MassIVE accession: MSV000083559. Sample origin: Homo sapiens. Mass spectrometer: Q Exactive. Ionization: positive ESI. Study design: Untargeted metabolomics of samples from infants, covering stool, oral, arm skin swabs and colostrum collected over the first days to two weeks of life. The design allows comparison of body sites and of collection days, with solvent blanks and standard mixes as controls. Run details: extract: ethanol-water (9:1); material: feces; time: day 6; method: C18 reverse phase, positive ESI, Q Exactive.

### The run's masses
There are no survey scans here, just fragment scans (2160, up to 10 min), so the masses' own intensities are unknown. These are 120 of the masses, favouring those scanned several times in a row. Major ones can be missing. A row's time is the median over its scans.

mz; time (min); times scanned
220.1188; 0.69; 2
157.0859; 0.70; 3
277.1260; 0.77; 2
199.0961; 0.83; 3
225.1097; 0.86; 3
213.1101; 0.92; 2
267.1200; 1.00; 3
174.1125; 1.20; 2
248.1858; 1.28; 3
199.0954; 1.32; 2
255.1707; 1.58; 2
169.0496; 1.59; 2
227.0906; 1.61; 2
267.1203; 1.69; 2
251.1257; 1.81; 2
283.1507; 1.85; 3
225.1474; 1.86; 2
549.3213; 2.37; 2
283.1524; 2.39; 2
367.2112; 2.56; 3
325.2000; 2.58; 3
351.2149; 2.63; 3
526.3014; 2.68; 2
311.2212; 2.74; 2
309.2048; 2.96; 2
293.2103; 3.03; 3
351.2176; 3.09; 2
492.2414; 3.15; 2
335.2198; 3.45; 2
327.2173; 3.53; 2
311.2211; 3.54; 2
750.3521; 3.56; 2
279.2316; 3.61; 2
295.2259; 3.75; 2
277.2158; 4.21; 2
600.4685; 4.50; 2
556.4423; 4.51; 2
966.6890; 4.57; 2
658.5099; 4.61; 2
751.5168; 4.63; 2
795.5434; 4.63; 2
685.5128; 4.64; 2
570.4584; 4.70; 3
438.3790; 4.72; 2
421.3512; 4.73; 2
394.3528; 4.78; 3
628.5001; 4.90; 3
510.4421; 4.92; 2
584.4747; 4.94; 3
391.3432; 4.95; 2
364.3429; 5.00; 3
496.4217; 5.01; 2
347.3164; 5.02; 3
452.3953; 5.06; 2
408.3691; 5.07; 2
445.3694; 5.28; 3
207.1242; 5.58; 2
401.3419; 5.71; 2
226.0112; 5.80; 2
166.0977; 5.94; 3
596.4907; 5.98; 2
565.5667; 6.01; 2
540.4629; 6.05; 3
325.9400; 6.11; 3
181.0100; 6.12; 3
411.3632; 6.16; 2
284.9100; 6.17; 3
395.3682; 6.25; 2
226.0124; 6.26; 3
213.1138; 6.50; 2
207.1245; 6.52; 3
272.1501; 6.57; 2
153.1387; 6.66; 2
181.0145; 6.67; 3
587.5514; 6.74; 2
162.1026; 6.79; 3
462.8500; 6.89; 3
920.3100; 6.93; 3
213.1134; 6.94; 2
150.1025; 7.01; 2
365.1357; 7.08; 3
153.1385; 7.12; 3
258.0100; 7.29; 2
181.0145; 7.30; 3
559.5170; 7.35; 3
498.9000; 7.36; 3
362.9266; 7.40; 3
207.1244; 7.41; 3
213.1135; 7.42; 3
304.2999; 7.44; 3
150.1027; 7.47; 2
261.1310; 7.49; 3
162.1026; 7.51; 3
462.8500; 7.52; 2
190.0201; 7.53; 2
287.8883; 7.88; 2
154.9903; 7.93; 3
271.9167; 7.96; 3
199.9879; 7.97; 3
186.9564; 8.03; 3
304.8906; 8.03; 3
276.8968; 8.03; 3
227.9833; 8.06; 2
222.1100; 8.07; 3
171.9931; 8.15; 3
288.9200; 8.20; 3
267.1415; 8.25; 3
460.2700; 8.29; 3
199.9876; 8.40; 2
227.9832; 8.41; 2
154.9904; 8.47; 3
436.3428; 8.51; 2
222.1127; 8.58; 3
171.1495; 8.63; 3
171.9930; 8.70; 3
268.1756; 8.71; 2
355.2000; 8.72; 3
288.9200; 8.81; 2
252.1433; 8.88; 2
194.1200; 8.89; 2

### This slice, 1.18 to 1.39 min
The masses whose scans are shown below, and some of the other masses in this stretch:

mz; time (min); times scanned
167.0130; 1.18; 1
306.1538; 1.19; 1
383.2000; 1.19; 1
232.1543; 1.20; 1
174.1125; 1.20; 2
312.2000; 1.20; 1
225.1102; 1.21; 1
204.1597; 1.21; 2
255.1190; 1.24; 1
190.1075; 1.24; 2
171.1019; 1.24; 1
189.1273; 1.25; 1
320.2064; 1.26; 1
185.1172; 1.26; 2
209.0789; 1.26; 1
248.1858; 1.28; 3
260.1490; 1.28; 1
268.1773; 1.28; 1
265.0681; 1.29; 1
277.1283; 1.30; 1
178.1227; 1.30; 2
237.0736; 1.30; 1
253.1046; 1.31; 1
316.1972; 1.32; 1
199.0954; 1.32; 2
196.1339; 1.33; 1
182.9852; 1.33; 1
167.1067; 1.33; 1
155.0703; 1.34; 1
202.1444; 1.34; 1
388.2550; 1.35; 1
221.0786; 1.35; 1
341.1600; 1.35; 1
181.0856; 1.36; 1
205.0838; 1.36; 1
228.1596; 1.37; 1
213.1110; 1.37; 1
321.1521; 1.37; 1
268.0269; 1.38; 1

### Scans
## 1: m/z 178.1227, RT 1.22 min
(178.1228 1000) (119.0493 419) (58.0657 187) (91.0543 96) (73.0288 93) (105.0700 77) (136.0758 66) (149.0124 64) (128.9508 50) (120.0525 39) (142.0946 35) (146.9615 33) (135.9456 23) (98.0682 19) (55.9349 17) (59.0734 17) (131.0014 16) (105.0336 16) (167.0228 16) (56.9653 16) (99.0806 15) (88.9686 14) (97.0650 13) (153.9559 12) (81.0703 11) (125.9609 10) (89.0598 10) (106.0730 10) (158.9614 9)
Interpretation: Ion C11H16NO+, likely [M]+ of C11H16NO; structure open. (p = 0.81).
Structure candidates for C11H16NO [M]+, most likely first:
- trimethyl(phenacyl)azanium, C[N+](C)(C)CC(=O)c1ccccc1, p=51%
- something else, p=49%
Peak formulas, by exact mass:
- 178.1228: C11H16NO+ (precursor)
- 136.0758: C8H10NO+ (loss of C3H6)
- 119.0493: C8H7O+ (loss of C3H9N)
- 105.0700: C8H9+ (loss of C3H7NO)
- 91.0543: C7H7+ (loss of C4H9NO)
- 58.0657: C3H8N+ (loss of C8H8O)

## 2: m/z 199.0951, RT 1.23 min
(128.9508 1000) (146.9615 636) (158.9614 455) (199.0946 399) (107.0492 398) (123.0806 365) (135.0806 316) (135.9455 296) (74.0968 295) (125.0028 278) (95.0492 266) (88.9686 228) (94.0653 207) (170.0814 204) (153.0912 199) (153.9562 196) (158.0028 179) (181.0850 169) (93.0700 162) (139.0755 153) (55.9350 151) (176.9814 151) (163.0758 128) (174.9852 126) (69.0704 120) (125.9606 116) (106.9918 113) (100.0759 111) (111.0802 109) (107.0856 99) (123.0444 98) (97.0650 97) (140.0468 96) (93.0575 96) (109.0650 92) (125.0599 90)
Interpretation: Composition C10H15O4+; not identified further. This scan alone may not settle the call. Some main peaks are unassigned, so the spectrum may be mixed.

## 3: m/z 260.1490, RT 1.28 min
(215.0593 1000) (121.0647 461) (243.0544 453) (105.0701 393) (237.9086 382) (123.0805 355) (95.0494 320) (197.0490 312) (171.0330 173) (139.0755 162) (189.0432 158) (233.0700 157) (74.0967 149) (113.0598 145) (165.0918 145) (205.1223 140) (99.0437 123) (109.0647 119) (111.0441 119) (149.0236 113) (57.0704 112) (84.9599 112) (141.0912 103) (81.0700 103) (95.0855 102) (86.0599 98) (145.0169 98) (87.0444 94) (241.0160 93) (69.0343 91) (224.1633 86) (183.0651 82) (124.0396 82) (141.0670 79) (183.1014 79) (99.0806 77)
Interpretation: Best ion formula, uncertain: C12H22NO5+.

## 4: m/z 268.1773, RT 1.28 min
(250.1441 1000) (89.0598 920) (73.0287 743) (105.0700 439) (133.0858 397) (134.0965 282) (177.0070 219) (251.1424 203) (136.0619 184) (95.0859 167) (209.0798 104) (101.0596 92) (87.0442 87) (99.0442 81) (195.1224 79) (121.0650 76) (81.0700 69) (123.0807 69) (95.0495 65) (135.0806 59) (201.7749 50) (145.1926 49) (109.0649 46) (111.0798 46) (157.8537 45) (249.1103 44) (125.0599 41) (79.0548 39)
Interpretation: Best ion formula, uncertain: C11H26NO6+. This scan alone may not settle the call. (p = 0.83).
Peak formulas, by exact mass:
- 195.1224: C8H19O5+ (loss of C3H7NO)
- 135.0806: C9H11O+
- 133.0858: C6H13O3+ (loss of C5H13NO3)
- 125.0599: C7H9O2+
- 123.0807: C8H11O+
- 121.0650: C8H9O+
- 111.0798: C7H11O+
- 109.0649: C7H9O+
- 105.0700: C8H9+
- 101.0596: C5H9O2+
- 99.0442: C5H7O2+
- 95.0859: C7H11+
- 95.0495: C6H7O+
- 89.0598: C4H9O2+ (loss of C7H17NO4)
- 87.0442: C4H7O2+
- 81.0700: C6H9+
- 73.0287: C3H5O2+

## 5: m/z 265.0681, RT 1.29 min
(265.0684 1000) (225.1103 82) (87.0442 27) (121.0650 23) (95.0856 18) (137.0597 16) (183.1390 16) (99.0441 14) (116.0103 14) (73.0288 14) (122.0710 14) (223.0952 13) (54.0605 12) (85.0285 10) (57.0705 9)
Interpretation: Ion C11H14NaO6+, likely [M+Na]+ of C11H14O6; structure open. This scan alone may not settle the call. (p = 0.73).
Peak formulas, by exact mass:
- 265.0684: C11H14NaO6+ (precursor)
- 137.0597: C8H9O2+ (loss of C3H5NaO4)
- 121.0650: C8H9O+ (loss of C3H5NaO5)
- 99.0441: C5H7O2+ (loss of C6H7NaO4)
- 95.0856: C7H11+ (loss of C4H3NaO6)
- 87.0442: C4H7O2+ (loss of C7H7NaO4)
- 85.0285: C4H5O2+ (loss of C7H9NaO4)
- 73.0288: C3H5O2+ (loss of C8H9NaO4)
- 57.0705: C4H9+

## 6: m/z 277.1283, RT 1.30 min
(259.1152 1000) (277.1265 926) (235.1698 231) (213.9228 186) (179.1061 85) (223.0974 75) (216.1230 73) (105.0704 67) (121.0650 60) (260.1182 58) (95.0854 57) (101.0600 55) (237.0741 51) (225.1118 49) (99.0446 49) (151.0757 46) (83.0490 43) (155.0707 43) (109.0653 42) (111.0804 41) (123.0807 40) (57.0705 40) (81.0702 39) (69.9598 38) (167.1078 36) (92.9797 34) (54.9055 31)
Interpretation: Low-mass fragments fit 101.0600 C5H9O2+, 95.0854 C7H11+.

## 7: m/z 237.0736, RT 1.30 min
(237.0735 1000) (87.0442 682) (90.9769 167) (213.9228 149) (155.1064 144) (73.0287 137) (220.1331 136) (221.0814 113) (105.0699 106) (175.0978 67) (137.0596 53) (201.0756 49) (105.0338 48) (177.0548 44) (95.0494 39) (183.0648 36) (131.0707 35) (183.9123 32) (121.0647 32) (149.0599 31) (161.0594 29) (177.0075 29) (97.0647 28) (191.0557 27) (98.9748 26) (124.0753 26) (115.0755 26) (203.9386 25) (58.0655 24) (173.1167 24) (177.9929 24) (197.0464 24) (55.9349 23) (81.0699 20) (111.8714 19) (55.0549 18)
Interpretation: Ion C10H14NaO5+, likely [M+Na]+ of C10H14O5; structure open. This scan alone may not settle the call. (p = 0.72).
Peak formulas, by exact mass:
- 237.0735: C10H14NaO5+ (precursor)
- 201.0756: C9H13O5+ (loss of CHNa)
- 183.0648: C9H11O4+ (loss of CH3NaO)
- 177.0548: C10H9O3+
- 161.0594: C10H9O2+
- 149.0599: C9H9O2+
- 137.0596: C8H9O2+ (loss of C2H5NaO3)
- 131.0707: C6H11O3+ (loss of C4H3NaO2)
- 121.0647: C8H9O+ (loss of C2H5NaO4)
- 105.0699: C8H9+ (loss of C2H5NaO5)
- 105.0338: C7H5O+
- 97.0647: C6H9O+ (loss of C4H5NaO4)
- 95.0494: C6H7O+ (loss of C4H7NaO4)
- 87.0442: C4H7O2+ (loss of C6H7NaO3)
- 73.0287: C3H5O2+ (loss of C7H9NaO3)

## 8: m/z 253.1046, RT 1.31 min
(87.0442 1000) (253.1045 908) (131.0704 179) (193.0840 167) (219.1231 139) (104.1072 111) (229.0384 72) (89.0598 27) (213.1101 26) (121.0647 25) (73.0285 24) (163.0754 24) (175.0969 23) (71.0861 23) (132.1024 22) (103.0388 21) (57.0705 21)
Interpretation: Ion C11H18NaO5+, likely [M+Na]+ of C11H18O5; structure open. (p = 0.80).
Peak formulas, by exact mass:
- 253.1045: C11H18NaO5+ (precursor)
- 193.0840: C9H14NaO3+ (loss of C2H4O2)
- 131.0704: C6H11O3+ (loss of C5H7NaO2)
- 87.0442: C4H7O2+ (loss of C7H11NaO3)

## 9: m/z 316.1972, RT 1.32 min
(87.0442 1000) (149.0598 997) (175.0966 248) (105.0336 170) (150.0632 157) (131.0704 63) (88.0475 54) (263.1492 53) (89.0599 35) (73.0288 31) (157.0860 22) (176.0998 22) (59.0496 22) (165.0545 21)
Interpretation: Best ion formula, uncertain: C12H30NO8+. Another ion of the same compound would help confirm this. (p = 0.51).
Peak formulas, by exact mass:
- 263.1492: C12H23O6+ (loss of 2 H2O + NH3)
- 149.0598: C9H9O2+
- 131.0704: C6H11O3+
- 105.0336: C7H5O+
- 87.0442: C4H7O2+

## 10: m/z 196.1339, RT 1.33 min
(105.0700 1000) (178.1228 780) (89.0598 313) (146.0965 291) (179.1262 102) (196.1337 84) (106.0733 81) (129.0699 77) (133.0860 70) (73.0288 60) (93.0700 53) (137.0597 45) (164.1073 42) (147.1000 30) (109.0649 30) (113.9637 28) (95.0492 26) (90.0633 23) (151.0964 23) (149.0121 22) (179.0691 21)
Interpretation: Composition C11H18NO2+; not identified further. (p = 1.00).
Peak formulas, by exact mass:
- 196.1337: C11H18NO2+ (precursor)
- 178.1228: C11H16NO+ (loss of H2O)
- 164.1073: C10H14NO+ (loss of CH4O)
- 146.0965: C10H12N+
- 137.0597: C8H9O2+ (loss of C3H9N)
- 129.0699: C10H9+
- 105.0700: C8H9+ (loss of C3H9NO2)
- 93.0700: C7H9+ (loss of C4H9NO2)
- 73.0288: C3H5O2+ (loss of C8H13N)

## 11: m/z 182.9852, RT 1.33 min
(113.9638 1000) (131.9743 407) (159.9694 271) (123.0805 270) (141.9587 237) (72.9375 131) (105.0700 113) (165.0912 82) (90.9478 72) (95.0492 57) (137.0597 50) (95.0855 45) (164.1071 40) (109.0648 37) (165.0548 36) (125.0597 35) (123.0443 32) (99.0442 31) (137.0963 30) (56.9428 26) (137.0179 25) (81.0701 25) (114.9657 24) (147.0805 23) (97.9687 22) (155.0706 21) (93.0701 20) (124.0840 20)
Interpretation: Probably not a sample metabolite as such: iron adduct ion, FeC5H7N2O2+. This scan alone may not settle the call. (p = 0.92)

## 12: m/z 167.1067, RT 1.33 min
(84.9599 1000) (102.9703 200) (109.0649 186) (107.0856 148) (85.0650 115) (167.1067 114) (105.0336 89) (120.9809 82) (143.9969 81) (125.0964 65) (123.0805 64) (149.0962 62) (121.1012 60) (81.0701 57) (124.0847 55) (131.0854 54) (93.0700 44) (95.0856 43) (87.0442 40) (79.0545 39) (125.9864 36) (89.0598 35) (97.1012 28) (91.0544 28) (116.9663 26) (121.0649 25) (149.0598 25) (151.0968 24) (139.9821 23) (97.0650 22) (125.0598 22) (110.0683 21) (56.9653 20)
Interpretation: Ion C10H15O2+, likely [M+H]+ of C10H14O2; structure open. Some main peaks are unassigned, so the spectrum may be mixed.

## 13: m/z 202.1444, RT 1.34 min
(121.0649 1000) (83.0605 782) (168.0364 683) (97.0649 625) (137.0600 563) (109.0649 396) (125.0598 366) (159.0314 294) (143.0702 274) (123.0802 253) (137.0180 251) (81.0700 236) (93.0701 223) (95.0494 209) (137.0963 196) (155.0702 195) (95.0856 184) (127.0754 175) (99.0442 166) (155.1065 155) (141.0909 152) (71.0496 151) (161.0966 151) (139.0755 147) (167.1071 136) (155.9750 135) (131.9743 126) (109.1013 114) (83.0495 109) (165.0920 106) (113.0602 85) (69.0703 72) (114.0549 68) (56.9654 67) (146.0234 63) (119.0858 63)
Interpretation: Ion C10H20NO3+, likely [M+NH4]+ of C10H16O3; structure open. (p = 0.78).
Peak formulas, by exact mass:
- 167.1071: C10H15O2+ (loss of H2O + NH3)
- 155.1065: C9H15O2+ (loss of CH5NO)
- 143.0702: C7H11O3+ (loss of C3H9N)
- 141.0909: C8H13O2+ (loss of C2H7NO)
- 139.0755: C8H11O2+
- 137.0963: C9H13O+
- 127.0754: C7H11O2+ (loss of C3H9NO)
- 125.0598: C7H9O2+
- 123.0802: C8H11O+
- 121.0649: C8H9O+
- 119.0858: C9H11+
- 113.0602: C6H9O2+ (loss of C4H11NO)
- 109.1013: C8H13+ (loss of C2H7NO3)
- 109.0649: C7H9O+
- 99.0442: C5H7O2+ (loss of C5H13NO)
- 97.0649: C6H9O+ (loss of C4H11NO2)
- 95.0856: C7H11+ (loss of C3H9NO3)
- 95.0494: C6H7O+
- 93.0701: C7H9+
- 83.0495: C5H7O+ (loss of C5H13NO2)
- 81.0700: C6H9+ (loss of C4H11NO3)
- 71.0496: C4H7O+ (loss of C6H13NO2)
- 69.0703: C5H9+ (loss of C5H11NO3)

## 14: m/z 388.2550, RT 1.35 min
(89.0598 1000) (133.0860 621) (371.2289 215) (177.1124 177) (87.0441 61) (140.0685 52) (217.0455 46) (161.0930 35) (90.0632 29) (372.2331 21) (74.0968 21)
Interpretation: Likely Octaethylene glycol, OCCOCCOCCOCCOCCOCCOCCOCCO (C16H34O9, [M+NH4]+). (p = 0.90). Class: Organooxygen compounds.
Structure candidates for C16H34O9 [M+NH4]+, most likely first:
- Octaethylene glycol, OCCOCCOCCOCCOCCOCCOCCOCCO, p=90%
- something else, p=10%
Peak formulas, by exact mass:
- 371.2289: C16H35O9+ (loss of NH3)
- 177.1124: C8H17O4+ from *CCOCCOCCOCCO
- 133.0860: C6H13O3+ from *CCOCCOCCO
- 89.0598: C4H9O2+ from *CCOCCO
- 87.0441: C4H7O2+

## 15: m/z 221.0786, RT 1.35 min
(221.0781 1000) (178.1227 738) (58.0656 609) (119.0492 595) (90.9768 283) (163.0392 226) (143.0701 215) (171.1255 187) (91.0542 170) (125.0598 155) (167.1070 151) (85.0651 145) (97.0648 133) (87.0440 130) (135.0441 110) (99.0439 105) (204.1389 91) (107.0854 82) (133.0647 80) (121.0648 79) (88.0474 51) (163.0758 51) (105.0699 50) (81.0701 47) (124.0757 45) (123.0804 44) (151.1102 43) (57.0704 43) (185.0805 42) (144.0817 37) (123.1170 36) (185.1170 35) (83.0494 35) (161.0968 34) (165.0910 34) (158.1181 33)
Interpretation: Ion C10H14NaO4+, likely [M+Na]+ of C10H14O4; structure open.

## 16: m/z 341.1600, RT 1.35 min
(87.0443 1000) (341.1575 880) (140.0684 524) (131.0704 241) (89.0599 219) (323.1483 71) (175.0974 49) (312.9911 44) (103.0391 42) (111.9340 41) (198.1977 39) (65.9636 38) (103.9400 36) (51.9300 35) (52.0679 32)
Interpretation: Best ion formula, uncertain: C17H25O7+. This spectrum alone may not be enough to confirm it. (p = 0.50).
Peak formulas, by exact mass:
- 341.1575: C17H25O7+ (precursor)
- 323.1483: C17H23O6+ (loss of H2O)
- 175.0974: C8H15O4+ (loss of C9H10O3)
- 131.0704: C6H11O3+
- 103.0391: C4H7O3+
- 89.0599: C4H9O2+
- 87.0443: C4H7O2+

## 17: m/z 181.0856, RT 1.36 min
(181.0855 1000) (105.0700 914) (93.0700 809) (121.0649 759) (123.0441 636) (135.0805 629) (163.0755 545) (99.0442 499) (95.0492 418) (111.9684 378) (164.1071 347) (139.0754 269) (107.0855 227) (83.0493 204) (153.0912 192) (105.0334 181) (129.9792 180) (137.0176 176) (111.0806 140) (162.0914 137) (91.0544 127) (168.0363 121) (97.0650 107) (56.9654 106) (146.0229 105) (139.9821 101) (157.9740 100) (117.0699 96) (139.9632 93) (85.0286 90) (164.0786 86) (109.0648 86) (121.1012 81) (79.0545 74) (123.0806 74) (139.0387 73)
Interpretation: Composition C10H13O3+; not identified further. This scan alone may not settle the call. (p = 0.97).
Peak formulas, by exact mass:
- 181.0855: C10H13O3+ (precursor)
- 163.0755: C10H11O2+ (loss of H2O)
- 153.0912: C9H13O2+ (loss of CO)
- 139.0754: C8H11O2+ (loss of C2H2O)
- 139.0387: C7H7O3+ (loss of C3H6)
- 135.0805: C9H11O+ (loss of CH2O2)
- 123.0806: C8H11O+ (loss of C2H2O2)
- 123.0441: C7H7O2+ (loss of C3H6O)
- 121.0649: C8H9O+ (loss of C2H4O2)
- 117.0699: C9H9+ (loss of CH2O2 + H2O)
- 111.0806: C7H11O+ (loss of C3H2O2)
- 109.0648: C7H9O+ (loss of C3H4O2)
- 107.0855: C8H11+ (loss of C2H2O3)
- 105.0700: C8H9+ (loss of C2H4O3)
- 105.0334: C7H5O+ (loss of C3H8O2)
- 99.0442: C5H7O2+ (loss of C5H6O)
- 97.0650: C6H9O+ (loss of C4H4O2)
- 95.0492: C6H7O+ (loss of C4H6O2)
- 93.0700: C7H9+ (loss of C3H4O3)
- 91.0544: C7H7+ (loss of C3H6O3)
- 85.0286: C4H5O2+ (loss of C6H8O)
- 83.0493: C5H7O+ (loss of C5H6O2)
- 79.0545: C6H7+ (loss of C4H6O3)

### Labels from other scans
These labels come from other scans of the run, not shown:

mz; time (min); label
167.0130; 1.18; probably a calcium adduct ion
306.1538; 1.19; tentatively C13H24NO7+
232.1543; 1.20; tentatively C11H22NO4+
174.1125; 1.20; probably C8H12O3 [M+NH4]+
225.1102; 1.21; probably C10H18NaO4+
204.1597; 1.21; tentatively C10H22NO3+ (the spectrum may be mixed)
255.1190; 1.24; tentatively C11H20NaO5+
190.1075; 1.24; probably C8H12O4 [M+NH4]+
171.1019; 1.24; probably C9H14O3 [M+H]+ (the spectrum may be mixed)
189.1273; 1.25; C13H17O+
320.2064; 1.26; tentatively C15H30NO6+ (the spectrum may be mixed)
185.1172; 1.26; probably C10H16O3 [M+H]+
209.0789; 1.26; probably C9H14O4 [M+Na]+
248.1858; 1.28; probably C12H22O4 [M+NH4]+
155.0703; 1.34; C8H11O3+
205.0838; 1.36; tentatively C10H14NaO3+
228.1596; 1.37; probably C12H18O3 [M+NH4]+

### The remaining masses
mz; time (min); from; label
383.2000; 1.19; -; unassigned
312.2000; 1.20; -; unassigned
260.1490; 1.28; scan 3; tentatively C12H22NO5+
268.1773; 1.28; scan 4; tentatively C11H26NO6+
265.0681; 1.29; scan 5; probably C11H14O6 [M+Na]+
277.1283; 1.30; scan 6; unassigned
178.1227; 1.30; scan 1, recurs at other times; probably C11H16NO [M]+ (perhaps background, or a peak's tail)
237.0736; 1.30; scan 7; probably C10H14O5 [M+Na]+
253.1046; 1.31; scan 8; probably C11H18O5 [M+Na]+
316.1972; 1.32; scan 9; tentatively C12H30NO8+, in a PEG-type series, so probably a contaminant
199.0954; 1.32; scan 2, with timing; probably [M+H]+ of the molecule that gives 221.0786 (C10H14O4)
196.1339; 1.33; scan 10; C11H18NO2+
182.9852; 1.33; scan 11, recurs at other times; probably an iron adduct ion (perhaps background, or a peak's tail)
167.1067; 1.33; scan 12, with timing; probably [M+H-H2O]+ of the molecule that gives 185.1172 (C10H16O3)
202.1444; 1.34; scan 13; probably C10H16O3 [M+NH4]+
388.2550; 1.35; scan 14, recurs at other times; likely Octaethylene glycol, C16H34O9 [M+NH4]+, usually a lab contaminant (perhaps background, or a peak's tail)
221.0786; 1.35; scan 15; probably C10H14O4 [M+Na]+
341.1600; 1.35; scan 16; tentatively C17H25O7+
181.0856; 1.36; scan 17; probably C10H13O3+
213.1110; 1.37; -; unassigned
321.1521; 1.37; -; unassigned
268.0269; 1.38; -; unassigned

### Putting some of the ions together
- At 1.26 min, 2 masses probably come from one molecule, C10H16O3: 185.1172 [M+H]+ and 167.1067 [M+H-H2O]+.
- At 1.35 min, 2 masses probably come from one molecule, C10H14O4: 221.0786 [M+Na]+ and 199.0954 [M+H]+.